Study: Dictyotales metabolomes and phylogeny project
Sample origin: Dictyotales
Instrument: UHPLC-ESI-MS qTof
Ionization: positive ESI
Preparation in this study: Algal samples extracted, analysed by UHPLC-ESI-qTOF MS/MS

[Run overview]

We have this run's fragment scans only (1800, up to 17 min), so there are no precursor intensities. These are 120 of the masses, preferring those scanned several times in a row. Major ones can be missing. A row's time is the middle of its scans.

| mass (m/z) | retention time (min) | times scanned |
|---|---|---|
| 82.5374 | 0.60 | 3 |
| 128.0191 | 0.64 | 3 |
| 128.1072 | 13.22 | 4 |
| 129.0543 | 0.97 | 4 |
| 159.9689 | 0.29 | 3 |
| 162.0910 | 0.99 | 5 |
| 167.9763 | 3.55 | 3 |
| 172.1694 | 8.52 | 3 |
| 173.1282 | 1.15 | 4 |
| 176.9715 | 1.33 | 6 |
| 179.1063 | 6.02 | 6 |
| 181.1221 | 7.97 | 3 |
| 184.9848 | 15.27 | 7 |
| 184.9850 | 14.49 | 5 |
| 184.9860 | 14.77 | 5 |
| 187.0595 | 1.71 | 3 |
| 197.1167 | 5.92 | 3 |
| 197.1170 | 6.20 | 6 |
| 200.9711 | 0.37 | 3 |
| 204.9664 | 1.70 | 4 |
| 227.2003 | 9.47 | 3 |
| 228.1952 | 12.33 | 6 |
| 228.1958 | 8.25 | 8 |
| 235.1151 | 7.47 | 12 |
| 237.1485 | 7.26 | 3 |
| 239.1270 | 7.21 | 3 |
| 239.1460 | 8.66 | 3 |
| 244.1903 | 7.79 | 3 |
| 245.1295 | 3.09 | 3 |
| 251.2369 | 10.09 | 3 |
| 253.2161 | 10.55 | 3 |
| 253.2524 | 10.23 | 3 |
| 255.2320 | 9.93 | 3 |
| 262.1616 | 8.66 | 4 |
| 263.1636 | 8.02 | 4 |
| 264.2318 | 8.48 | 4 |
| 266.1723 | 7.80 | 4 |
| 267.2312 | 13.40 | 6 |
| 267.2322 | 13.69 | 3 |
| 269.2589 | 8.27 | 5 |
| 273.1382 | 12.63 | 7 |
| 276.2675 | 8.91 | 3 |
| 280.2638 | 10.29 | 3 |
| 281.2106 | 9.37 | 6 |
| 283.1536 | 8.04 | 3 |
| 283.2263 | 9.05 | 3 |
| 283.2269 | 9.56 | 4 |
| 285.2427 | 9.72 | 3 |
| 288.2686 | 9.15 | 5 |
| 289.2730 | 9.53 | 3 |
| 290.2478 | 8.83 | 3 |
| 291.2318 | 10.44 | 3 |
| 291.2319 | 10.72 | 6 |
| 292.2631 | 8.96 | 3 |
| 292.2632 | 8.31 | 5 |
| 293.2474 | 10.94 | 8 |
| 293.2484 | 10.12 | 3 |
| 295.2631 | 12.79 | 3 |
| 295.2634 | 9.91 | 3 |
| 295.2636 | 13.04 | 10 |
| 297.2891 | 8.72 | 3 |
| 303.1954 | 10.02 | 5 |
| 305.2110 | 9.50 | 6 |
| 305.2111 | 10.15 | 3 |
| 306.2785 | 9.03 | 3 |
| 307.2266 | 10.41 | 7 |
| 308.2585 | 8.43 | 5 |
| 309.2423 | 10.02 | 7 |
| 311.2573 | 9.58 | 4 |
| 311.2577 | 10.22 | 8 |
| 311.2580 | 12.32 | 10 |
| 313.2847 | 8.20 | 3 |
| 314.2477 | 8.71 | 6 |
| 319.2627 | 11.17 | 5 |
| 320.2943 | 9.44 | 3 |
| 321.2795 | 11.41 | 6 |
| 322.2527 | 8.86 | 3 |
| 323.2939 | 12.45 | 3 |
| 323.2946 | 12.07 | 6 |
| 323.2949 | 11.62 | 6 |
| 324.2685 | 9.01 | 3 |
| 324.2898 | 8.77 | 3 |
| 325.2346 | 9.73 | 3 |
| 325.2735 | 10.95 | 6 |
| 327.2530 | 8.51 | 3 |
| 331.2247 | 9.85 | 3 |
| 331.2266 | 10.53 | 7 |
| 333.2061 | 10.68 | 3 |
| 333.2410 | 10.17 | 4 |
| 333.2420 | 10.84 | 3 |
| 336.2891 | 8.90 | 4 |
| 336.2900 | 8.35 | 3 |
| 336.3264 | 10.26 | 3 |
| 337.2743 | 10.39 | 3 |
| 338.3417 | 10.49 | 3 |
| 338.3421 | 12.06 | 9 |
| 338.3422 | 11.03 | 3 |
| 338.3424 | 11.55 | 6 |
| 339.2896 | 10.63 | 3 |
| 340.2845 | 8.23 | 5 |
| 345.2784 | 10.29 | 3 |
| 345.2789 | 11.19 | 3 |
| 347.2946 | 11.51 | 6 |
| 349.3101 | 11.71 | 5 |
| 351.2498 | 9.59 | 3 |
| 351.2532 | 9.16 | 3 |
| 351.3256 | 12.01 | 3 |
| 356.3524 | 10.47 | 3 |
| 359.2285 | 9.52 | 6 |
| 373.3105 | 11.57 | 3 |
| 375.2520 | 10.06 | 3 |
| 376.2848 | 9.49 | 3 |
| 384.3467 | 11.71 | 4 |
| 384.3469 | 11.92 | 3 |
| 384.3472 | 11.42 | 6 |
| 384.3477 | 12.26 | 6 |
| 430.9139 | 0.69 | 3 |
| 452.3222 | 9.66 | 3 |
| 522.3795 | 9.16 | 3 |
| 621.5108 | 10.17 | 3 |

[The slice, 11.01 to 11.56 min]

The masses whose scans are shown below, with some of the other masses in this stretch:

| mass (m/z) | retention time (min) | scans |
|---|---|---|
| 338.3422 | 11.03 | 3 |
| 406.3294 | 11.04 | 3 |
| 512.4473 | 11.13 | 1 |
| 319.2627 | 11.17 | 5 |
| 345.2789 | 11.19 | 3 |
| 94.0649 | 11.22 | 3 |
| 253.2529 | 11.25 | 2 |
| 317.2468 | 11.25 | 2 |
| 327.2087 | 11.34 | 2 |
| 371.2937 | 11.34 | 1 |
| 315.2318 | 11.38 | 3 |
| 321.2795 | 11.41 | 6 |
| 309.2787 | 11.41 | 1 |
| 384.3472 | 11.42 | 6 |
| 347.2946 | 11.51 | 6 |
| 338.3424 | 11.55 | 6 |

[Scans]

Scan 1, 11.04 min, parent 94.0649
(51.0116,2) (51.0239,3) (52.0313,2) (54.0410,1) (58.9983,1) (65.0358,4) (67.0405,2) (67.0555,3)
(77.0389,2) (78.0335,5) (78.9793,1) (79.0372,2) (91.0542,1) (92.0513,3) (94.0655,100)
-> Likely formula C6H7N ([M+H]+, ion C6H8N+).

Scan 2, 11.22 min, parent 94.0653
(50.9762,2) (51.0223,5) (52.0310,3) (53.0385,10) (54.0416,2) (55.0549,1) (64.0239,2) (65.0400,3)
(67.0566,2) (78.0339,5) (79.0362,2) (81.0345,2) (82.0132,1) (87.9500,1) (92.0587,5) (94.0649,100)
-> The ion is C6H8N+. Class: Pyridines and derivatives. A better scan would help confirm this.
Peak assignments:
- 78.0339 C5H4N+ loss of CH4
- 55.0549 C4H7+ loss of C2HN
- 53.0385 C4H5+ loss of C2H3N
- 51.0223 C4H3+ loss of C2H5N

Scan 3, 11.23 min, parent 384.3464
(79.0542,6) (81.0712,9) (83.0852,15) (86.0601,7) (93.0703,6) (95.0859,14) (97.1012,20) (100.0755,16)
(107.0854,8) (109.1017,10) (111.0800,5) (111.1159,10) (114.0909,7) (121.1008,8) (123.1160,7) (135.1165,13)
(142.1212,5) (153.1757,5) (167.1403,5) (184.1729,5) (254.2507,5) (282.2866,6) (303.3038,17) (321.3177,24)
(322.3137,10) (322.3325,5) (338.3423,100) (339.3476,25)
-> Likely formula C23H45NO3 ([M+H]+, ion C23H46NO3+).
Peak assignments:
- 338.3423 C22H44NO+ loss of CH2O2
- 303.3038 C22H39+
- 135.1165 C10H15+
- 123.1160 C9H15+
- 121.1008 C9H13+
- 114.0909 C6H12NO+
- 111.1159 C8H15+
- 111.0800 C7H11O+
- 109.1017 C8H13+
- 107.0854 C8H11+
- 100.0755 C5H10NO+
- 97.1012 C7H13+
- 95.0859 C7H11+
- 93.0703 C7H9+
- 86.0601 C4H8NO+
- 83.0852 C6H11+
- 79.0542 C6H7+

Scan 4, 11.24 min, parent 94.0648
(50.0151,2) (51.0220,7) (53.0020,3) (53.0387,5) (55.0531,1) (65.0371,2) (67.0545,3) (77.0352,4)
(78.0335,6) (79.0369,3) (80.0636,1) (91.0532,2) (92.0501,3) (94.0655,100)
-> The ion is C6H8N+.
Peak assignments:
- 94.0655 precursor
- 78.0335 C5H4N+ loss of CH4
- 67.0545 C5H7+ loss of HCN
- 53.0387 C4H5+ loss of C2H3N
- 51.0220 C4H3+ loss of C2H5N
- 50.0151 C4H2+•

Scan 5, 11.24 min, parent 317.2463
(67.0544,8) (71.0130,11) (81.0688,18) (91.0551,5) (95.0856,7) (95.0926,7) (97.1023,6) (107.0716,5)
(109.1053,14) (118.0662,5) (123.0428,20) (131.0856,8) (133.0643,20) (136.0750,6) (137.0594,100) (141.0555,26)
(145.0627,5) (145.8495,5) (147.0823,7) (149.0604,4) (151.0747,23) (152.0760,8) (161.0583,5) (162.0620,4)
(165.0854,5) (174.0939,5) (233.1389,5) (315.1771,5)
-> The ion is C21H33O2+.
Peak assignments:
- 151.0747 C9H11O2+ loss of C12H22
- 149.0604 C9H9O2+ loss of C12H24
- 137.0594 C8H9O2+ loss of C13H24
- 133.0643 C9H9O+ loss of C12H24O
- 131.0856 C10H11+ loss of C11H22O2
- 95.0856 C7H11+
- 91.0551 C7H7+
- 71.0130 C3H3O2+
- 67.0544 C5H7+

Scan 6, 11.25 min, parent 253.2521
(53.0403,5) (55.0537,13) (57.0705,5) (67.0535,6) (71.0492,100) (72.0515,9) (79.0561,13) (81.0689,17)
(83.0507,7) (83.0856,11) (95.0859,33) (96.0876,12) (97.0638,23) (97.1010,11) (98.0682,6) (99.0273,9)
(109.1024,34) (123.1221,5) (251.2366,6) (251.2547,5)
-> Likely formula C17H32O ([M+H]+, ion C17H33O+).
Peak assignments:
- 97.1010 C7H13+ loss of C10H20O
- 97.0638 C6H9O+ loss of C11H24
- 95.0859 C7H11+ loss of C10H22O
- 83.0856 C6H11+ loss of C11H22O
- 81.0689 C6H9+ loss of C11H24O
- 71.0492 C4H7O+ loss of C13H26
- 67.0535 C5H7+ loss of C12H26O
- 57.0705 C4H9+ loss of C13H24O
- 55.0537 C4H7+ loss of C13H26O
Candidates for C17H32O [M+H]+, with the chance of each:
- 0.13 heptadec-6-en-2-one, CCCCCCCCCCC=CCCCC(C)=O
- 0.05 2,5-dimethylpentadec-5-en-3-one, CCCCCCCCCC=C(C)CC(=O)C(C)C
- 0.82 other

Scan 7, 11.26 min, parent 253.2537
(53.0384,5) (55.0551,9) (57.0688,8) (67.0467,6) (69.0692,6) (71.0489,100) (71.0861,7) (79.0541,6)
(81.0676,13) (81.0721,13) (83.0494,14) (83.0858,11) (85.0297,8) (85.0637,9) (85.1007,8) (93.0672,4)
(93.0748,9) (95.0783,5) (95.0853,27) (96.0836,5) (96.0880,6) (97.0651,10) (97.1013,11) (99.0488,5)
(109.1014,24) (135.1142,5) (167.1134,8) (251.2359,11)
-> Likely formula C17H32O ([M+H]+, ion C17H33O+). A better scan would help confirm this.
Peak assignments:
- 109.1014 C8H13+ loss of C9H20O
- 97.1013 C7H13+ loss of C10H20O
- 97.0651 C6H9O+ loss of C11H24
- 95.0853 C7H11+ loss of C10H22O
- 85.1007 C6H13+ loss of C11H20O
- 83.0858 C6H11+ loss of C11H22O
- 83.0494 C5H7O+ loss of C12H26
- 79.0541 C6H7+
- 71.0861 C5H11+ loss of C12H22O
- 71.0489 C4H7O+ loss of C13H26
- 69.0692 C5H9+ loss of C12H24O
- 55.0551 C4H7+ loss of C13H26O
- 53.0384 C4H5+
Candidates for C17H32O [M+H]+, with the chance of each:
- 0.11 heptadec-6-en-2-one, CCCCCCCCCCC=CCCCC(C)=O
- 0.04 2,5-dimethylpentadec-5-en-3-one, CCCCCCCCCC=C(C)CC(=O)C(C)C
- 0.85 other

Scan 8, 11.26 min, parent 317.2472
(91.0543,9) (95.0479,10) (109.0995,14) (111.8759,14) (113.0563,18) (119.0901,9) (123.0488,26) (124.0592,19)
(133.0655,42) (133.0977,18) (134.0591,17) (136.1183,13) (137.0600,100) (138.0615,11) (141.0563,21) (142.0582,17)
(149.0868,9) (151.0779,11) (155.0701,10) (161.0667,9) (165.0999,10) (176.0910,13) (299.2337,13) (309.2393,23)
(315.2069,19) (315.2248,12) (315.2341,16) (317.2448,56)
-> Low-mass fragments fit 91.0543 C7H7+. Candidate ion formulas, none certain: C21H33O2+ 0.32.

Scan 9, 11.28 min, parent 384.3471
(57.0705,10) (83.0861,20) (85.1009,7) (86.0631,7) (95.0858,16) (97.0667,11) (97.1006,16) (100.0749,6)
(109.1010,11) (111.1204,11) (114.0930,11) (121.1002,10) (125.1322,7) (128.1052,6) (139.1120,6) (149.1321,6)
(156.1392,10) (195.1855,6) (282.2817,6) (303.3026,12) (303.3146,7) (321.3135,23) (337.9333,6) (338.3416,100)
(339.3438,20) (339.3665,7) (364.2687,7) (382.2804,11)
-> Likely formula C23H45NO3 ([M+H]+, ion C23H46NO3+). A better scan would help confirm this.
Peak assignments:
- 338.3416 C22H44NO+ loss of CH2O2
- 321.3135 C22H41O+ loss of CH5NO2
- 156.1392 C9H18NO+
- 149.1321 C11H17+
- 139.1120 C9H15O+
- 125.1322 C9H17+
- 121.1002 C9H13+
- 109.1010 C8H13+
- 100.0749 C5H10NO+
- 97.1006 C7H13+
- 95.0858 C7H11+
- 85.1009 C6H13+
- 83.0861 C6H11+
- 57.0705 C4H9+

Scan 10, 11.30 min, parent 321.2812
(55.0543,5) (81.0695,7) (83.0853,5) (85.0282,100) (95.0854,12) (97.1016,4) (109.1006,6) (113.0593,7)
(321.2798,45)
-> Low-mass fragments fit 109.1006 C8H13+, 95.0854 C7H11+, 85.0282 C4H5O2+, 83.0853 C6H11+, 81.0695 C6H9+, 55.0543 C4H7+.

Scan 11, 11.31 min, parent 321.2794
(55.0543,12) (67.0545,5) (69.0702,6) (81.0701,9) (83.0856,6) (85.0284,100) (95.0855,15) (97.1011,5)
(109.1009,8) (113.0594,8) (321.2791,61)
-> Likely formula C21H36O2 ([M+H]+, ion C21H37O2+).
Peak assignments:
- 321.2791 precursor
- 113.0594 C6H9O2+
- 109.1009 C8H13+
- 97.1011 C7H13+
- 95.0855 C7H11+
- 85.0284 C4H5O2+
- 83.0856 C6H11+
- 81.0701 C6H9+
- 69.0702 C5H9+
- 67.0545 C5H7+
- 55.0543 C4H7+
Candidates for C21H36O2 [M+H]+, with the chance of each:
- 0.14 CCCCC=CCCCCCCCCCC1CC(=O)C=C(C)O1 (in silico)
- 0.86 other

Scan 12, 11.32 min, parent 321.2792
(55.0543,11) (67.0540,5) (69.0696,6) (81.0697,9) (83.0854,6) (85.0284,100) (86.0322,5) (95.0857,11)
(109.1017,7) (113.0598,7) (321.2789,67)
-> Likely formula C21H36O2 ([M+H]+, ion C21H37O2+).
Peak assignments:
- 321.2789 precursor
- 113.0598 C6H9O2+
- 109.1017 C8H13+
- 95.0857 C7H11+
- 85.0284 C4H5O2+
- 83.0854 C6H11+
- 81.0697 C6H9+
- 69.0696 C5H9+
- 67.0540 C5H7+
- 55.0543 C4H7+
Candidates for C21H36O2 [M+H]+, with the chance of each:
- 0.14 CCCCC=CCCCCCCCCCC1CC(=O)C=C(C)O1 (in silico)
- 0.86 other

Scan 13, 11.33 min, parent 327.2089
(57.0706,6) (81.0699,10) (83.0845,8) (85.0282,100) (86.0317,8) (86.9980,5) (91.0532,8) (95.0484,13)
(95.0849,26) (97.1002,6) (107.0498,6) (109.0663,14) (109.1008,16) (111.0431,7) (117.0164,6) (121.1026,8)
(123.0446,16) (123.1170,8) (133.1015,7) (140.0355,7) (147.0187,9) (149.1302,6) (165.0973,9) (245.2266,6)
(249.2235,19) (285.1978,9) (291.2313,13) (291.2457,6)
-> Low-mass fragments fit 133.1015 C10H13+, 123.1170 C9H15+, 123.0446 C7H7O2+, 109.1008 C8H13+, 107.0498 C7H7O+, 95.0849 C7H11+, 85.0282 C4H5O2+, 81.0699 C6H9+, 57.0706 C4H9+.

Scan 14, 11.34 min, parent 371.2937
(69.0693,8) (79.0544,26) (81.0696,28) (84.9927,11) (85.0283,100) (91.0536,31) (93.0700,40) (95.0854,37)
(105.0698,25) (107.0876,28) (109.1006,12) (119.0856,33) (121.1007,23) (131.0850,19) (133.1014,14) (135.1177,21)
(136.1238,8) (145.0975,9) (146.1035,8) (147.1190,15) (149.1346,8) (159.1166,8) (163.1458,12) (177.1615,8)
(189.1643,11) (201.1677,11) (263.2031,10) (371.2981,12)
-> The ion is C25H39O2+.
Peak assignments:
- 371.2981 precursor
- 189.1643 C14H21+ loss of C11H18O2
- 159.1166 C12H15+
- 135.1177 C10H15+
- 133.1014 C10H13+
- 131.0850 C10H11+
- 121.1007 C9H13+
- 119.0856 C9H11+
- 109.1006 C8H13+
- 105.0698 C8H9+
- 95.0854 C7H11+
- 93.0700 C7H9+
- 91.0536 C7H7+
- 85.0283 C4H5O2+
- 81.0696 C6H9+
- 79.0544 C6H7+
- 69.0693 C5H9+

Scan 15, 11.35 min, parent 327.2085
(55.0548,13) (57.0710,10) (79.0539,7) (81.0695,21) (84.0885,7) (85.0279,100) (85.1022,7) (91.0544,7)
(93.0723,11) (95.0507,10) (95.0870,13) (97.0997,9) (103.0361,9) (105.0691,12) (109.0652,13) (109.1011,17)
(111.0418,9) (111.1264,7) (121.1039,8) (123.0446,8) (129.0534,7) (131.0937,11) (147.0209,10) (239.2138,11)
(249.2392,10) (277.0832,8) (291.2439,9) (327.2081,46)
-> Low-mass fragments fit 123.0446 C7H7O2+, 109.1011 C8H13+, 109.0652 C7H9O+, 105.0691 C8H9+, 91.0544 C7H7+, 85.0279 C4H5O2+, 81.0695 C6H9+, 79.0539 C6H7+, 55.0548 C4H7+.

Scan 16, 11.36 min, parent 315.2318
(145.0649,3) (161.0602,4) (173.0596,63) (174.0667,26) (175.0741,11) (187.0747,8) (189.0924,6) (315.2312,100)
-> Likely formula C21H30O2 ([M+H]+, ion C21H31O2+).
Peak assignments:
- 315.2312 precursor
- 187.0747 C12H11O2+ loss of C9H20
- 174.0667 C11H10O2+•
- 173.0596 C11H9O2+ loss of C10H22
- 161.0602 C10H9O2+ loss of C11H22
- 145.0649 C10H9O+ loss of C11H22O

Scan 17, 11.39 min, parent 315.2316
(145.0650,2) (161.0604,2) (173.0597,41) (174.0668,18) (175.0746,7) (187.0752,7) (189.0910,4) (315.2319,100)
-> Likely formula C21H30O2 ([M+H]+, ion C21H31O2+).
Peak assignments:
- 315.2319 precursor
- 189.0910 C12H13O2+ loss of C9H18
- 187.0752 C12H11O2+ loss of C9H20
- 175.0746 C11H11O2+ loss of C10H20
- 174.0668 C11H10O2+•
- 173.0597 C11H9O2+ loss of C10H22
- 161.0604 C10H9O2+ loss of C11H22
- 145.0650 C10H9O+ loss of C11H22O

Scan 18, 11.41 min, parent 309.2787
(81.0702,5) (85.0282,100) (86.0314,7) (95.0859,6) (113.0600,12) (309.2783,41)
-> Likely formula C20H36O2 ([M+H]+, ion C20H37O2+).
Peak assignments:
- 309.2783 precursor
- 113.0600 C6H9O2+ loss of C14H28
- 95.0859 C7H11+
- 85.0282 C4H5O2+
- 81.0702 C6H9+
Candidates for C20H36O2 [M+H]+, with the chance of each:
- 0.19 CCCCCCCCCCCCCCC1CC(=O)C=C(C)O1 (in silico)
- 0.81 other

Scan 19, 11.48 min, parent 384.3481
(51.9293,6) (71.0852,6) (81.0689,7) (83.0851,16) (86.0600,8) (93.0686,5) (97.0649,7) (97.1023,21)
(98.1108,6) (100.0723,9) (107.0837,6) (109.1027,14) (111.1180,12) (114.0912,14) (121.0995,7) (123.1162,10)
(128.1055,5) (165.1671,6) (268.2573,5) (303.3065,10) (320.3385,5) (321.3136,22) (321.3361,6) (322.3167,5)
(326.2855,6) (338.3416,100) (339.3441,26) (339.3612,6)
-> The ion is C23H46NO3+.
Peak assignments:
- 338.3416 C22H44NO+ loss of CH2O2
- 321.3136 C22H41O+ loss of CH5NO2
- 123.1162 C9H15+
- 114.0912 C6H12NO+
- 97.0649 C6H9O+
- 86.0600 C4H8NO+
- 83.0851 C6H11+
- 81.0689 C6H9+
- 71.0852 C5H11+

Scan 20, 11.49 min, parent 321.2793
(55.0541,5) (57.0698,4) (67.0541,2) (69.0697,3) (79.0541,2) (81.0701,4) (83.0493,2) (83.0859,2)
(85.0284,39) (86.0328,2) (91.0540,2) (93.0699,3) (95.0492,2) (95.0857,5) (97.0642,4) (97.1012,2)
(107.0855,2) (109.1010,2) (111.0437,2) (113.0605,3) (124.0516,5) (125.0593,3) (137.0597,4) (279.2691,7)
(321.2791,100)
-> Likely formula C21H36O2 ([M+H]+, ion C21H37O2+).
Peak assignments:
- 321.2791 precursor
- 279.2691 C19H35O+ loss of C2H2O
- 137.0597 C8H9O2+ loss of C13H28
- 125.0593 C7H9O2+ loss of C14H28
- 124.0516 C7H8O2+•
- 113.0605 C6H9O2+
- 111.0437 C6H7O2+
- 109.1010 C8H13+
- 107.0855 C8H11+
- 97.1012 C7H13+
- 97.0642 C6H9O+
- 95.0857 C7H11+
- 95.0492 C6H7O+
- 93.0699 C7H9+
- 91.0540 C7H7+
- 85.0284 C4H5O2+
- 83.0859 C6H11+
- 83.0493 C5H7O+
- 81.0701 C6H9+
- 79.0541 C6H7+
- 69.0697 C5H9+
- 67.0541 C5H7+
- 57.0698 C4H9+
- 55.0541 C4H7+
Candidates for C21H36O2 [M+H]+, with the chance of each:
- 0.14 CCCCC=CCCCCCCCCCC1CC(=O)C=C(C)O1 (in silico)
- 0.86 other

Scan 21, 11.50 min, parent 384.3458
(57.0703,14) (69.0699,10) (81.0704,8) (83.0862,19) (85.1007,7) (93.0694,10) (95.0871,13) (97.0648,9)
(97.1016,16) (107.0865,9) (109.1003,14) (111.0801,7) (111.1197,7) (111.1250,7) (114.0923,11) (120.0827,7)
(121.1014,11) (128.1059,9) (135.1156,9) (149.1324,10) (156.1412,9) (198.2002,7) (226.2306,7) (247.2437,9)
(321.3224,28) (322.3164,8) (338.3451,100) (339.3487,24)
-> The ion is C23H46NO3+.

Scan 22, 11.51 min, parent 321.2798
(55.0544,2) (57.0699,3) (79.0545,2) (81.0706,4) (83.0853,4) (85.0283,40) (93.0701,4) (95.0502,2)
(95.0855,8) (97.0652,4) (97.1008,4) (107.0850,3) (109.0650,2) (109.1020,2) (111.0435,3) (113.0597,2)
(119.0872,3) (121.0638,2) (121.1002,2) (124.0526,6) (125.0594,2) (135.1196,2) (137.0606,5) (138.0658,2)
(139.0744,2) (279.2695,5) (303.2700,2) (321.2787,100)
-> Likely formula C21H36O2 ([M+H]+, ion C21H37O2+).
Peak assignments:
- 321.2787 precursor
- 279.2695 C19H35O+ loss of C2H2O
- 139.0744 C8H11O2+ loss of C13H26
- 137.0606 C8H9O2+ loss of C13H28
- 125.0594 C7H9O2+ loss of C14H28
- 124.0526 C7H8O2+•
- 121.1002 C9H13+
- 113.0597 C6H9O2+
- 111.0435 C6H7O2+
- 109.1020 C8H13+
- 109.0650 C7H9O+
- 107.0850 C8H11+
- 97.1008 C7H13+
- 97.0652 C6H9O+
- 95.0855 C7H11+
- 93.0701 C7H9+
- 85.0283 C4H5O2+
- 83.0853 C6H11+
- 81.0706 C6H9+
- 79.0545 C6H7+
- 57.0699 C4H9+
- 55.0544 C4H7+
Candidates for C21H36O2 [M+H]+, with the chance of each:
- 0.14 CCCCC=CCCCCCCCCCC1CC(=O)C=C(C)O1 (in silico)
- 0.86 other

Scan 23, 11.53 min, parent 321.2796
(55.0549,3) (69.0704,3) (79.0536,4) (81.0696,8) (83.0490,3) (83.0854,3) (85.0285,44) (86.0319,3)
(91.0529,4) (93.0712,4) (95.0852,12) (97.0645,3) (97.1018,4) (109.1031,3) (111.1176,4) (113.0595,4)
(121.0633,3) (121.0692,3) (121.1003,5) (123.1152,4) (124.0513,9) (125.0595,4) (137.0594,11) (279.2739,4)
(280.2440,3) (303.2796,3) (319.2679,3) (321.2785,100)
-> Likely formula C21H36O2 ([M+H]+, ion C21H37O2+).
Peak assignments:
- 321.2785 precursor
- 137.0594 C8H9O2+ loss of C13H28
- 125.0595 C7H9O2+ loss of C14H28
- 124.0513 C7H8O2+•
- 121.1003 C9H13+
- 113.0595 C6H9O2+
- 111.1176 C8H15+
- 97.1018 C7H13+
- 97.0645 C6H9O+
- 95.0852 C7H11+
- 85.0285 C4H5O2+
- 83.0854 C6H11+
- 83.0490 C5H7O+
- 81.0696 C6H9+
- 79.0536 C6H7+
- 69.0704 C5H9+
- 55.0549 C4H7+
Candidates for C21H36O2 [M+H]+, with the chance of each:
- 0.14 CCCCC=CCCCCCCCCCC1CC(=O)C=C(C)O1 (in silico)
- 0.86 other

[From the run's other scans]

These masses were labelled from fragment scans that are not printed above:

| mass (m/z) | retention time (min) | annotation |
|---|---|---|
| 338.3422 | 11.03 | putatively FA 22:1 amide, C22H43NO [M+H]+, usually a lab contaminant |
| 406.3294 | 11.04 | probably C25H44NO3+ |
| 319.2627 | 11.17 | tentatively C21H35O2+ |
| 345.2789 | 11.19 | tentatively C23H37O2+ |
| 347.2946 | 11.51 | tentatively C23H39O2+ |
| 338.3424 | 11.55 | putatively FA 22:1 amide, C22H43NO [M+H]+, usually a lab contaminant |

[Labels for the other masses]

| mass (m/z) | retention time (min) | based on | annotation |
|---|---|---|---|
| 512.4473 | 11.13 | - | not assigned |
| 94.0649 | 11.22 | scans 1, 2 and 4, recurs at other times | probably C6H7N [M+H]+ (perhaps background, or a peak's tail) |
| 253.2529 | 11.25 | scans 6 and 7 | probably C17H32O [M+H]+ |
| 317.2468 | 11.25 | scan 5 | C21H33O2+ |
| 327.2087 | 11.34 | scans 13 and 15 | not assigned |
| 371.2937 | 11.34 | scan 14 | C25H39O2+ |
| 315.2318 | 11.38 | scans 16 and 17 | probably C21H30O2 [M+H]+ |
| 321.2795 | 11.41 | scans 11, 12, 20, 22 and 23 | probably C21H36O2 [M+H]+ |
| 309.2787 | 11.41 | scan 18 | probably C20H36O2 [M+H]+ |
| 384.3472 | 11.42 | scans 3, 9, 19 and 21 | probably C23H45NO3 [M+H]+ |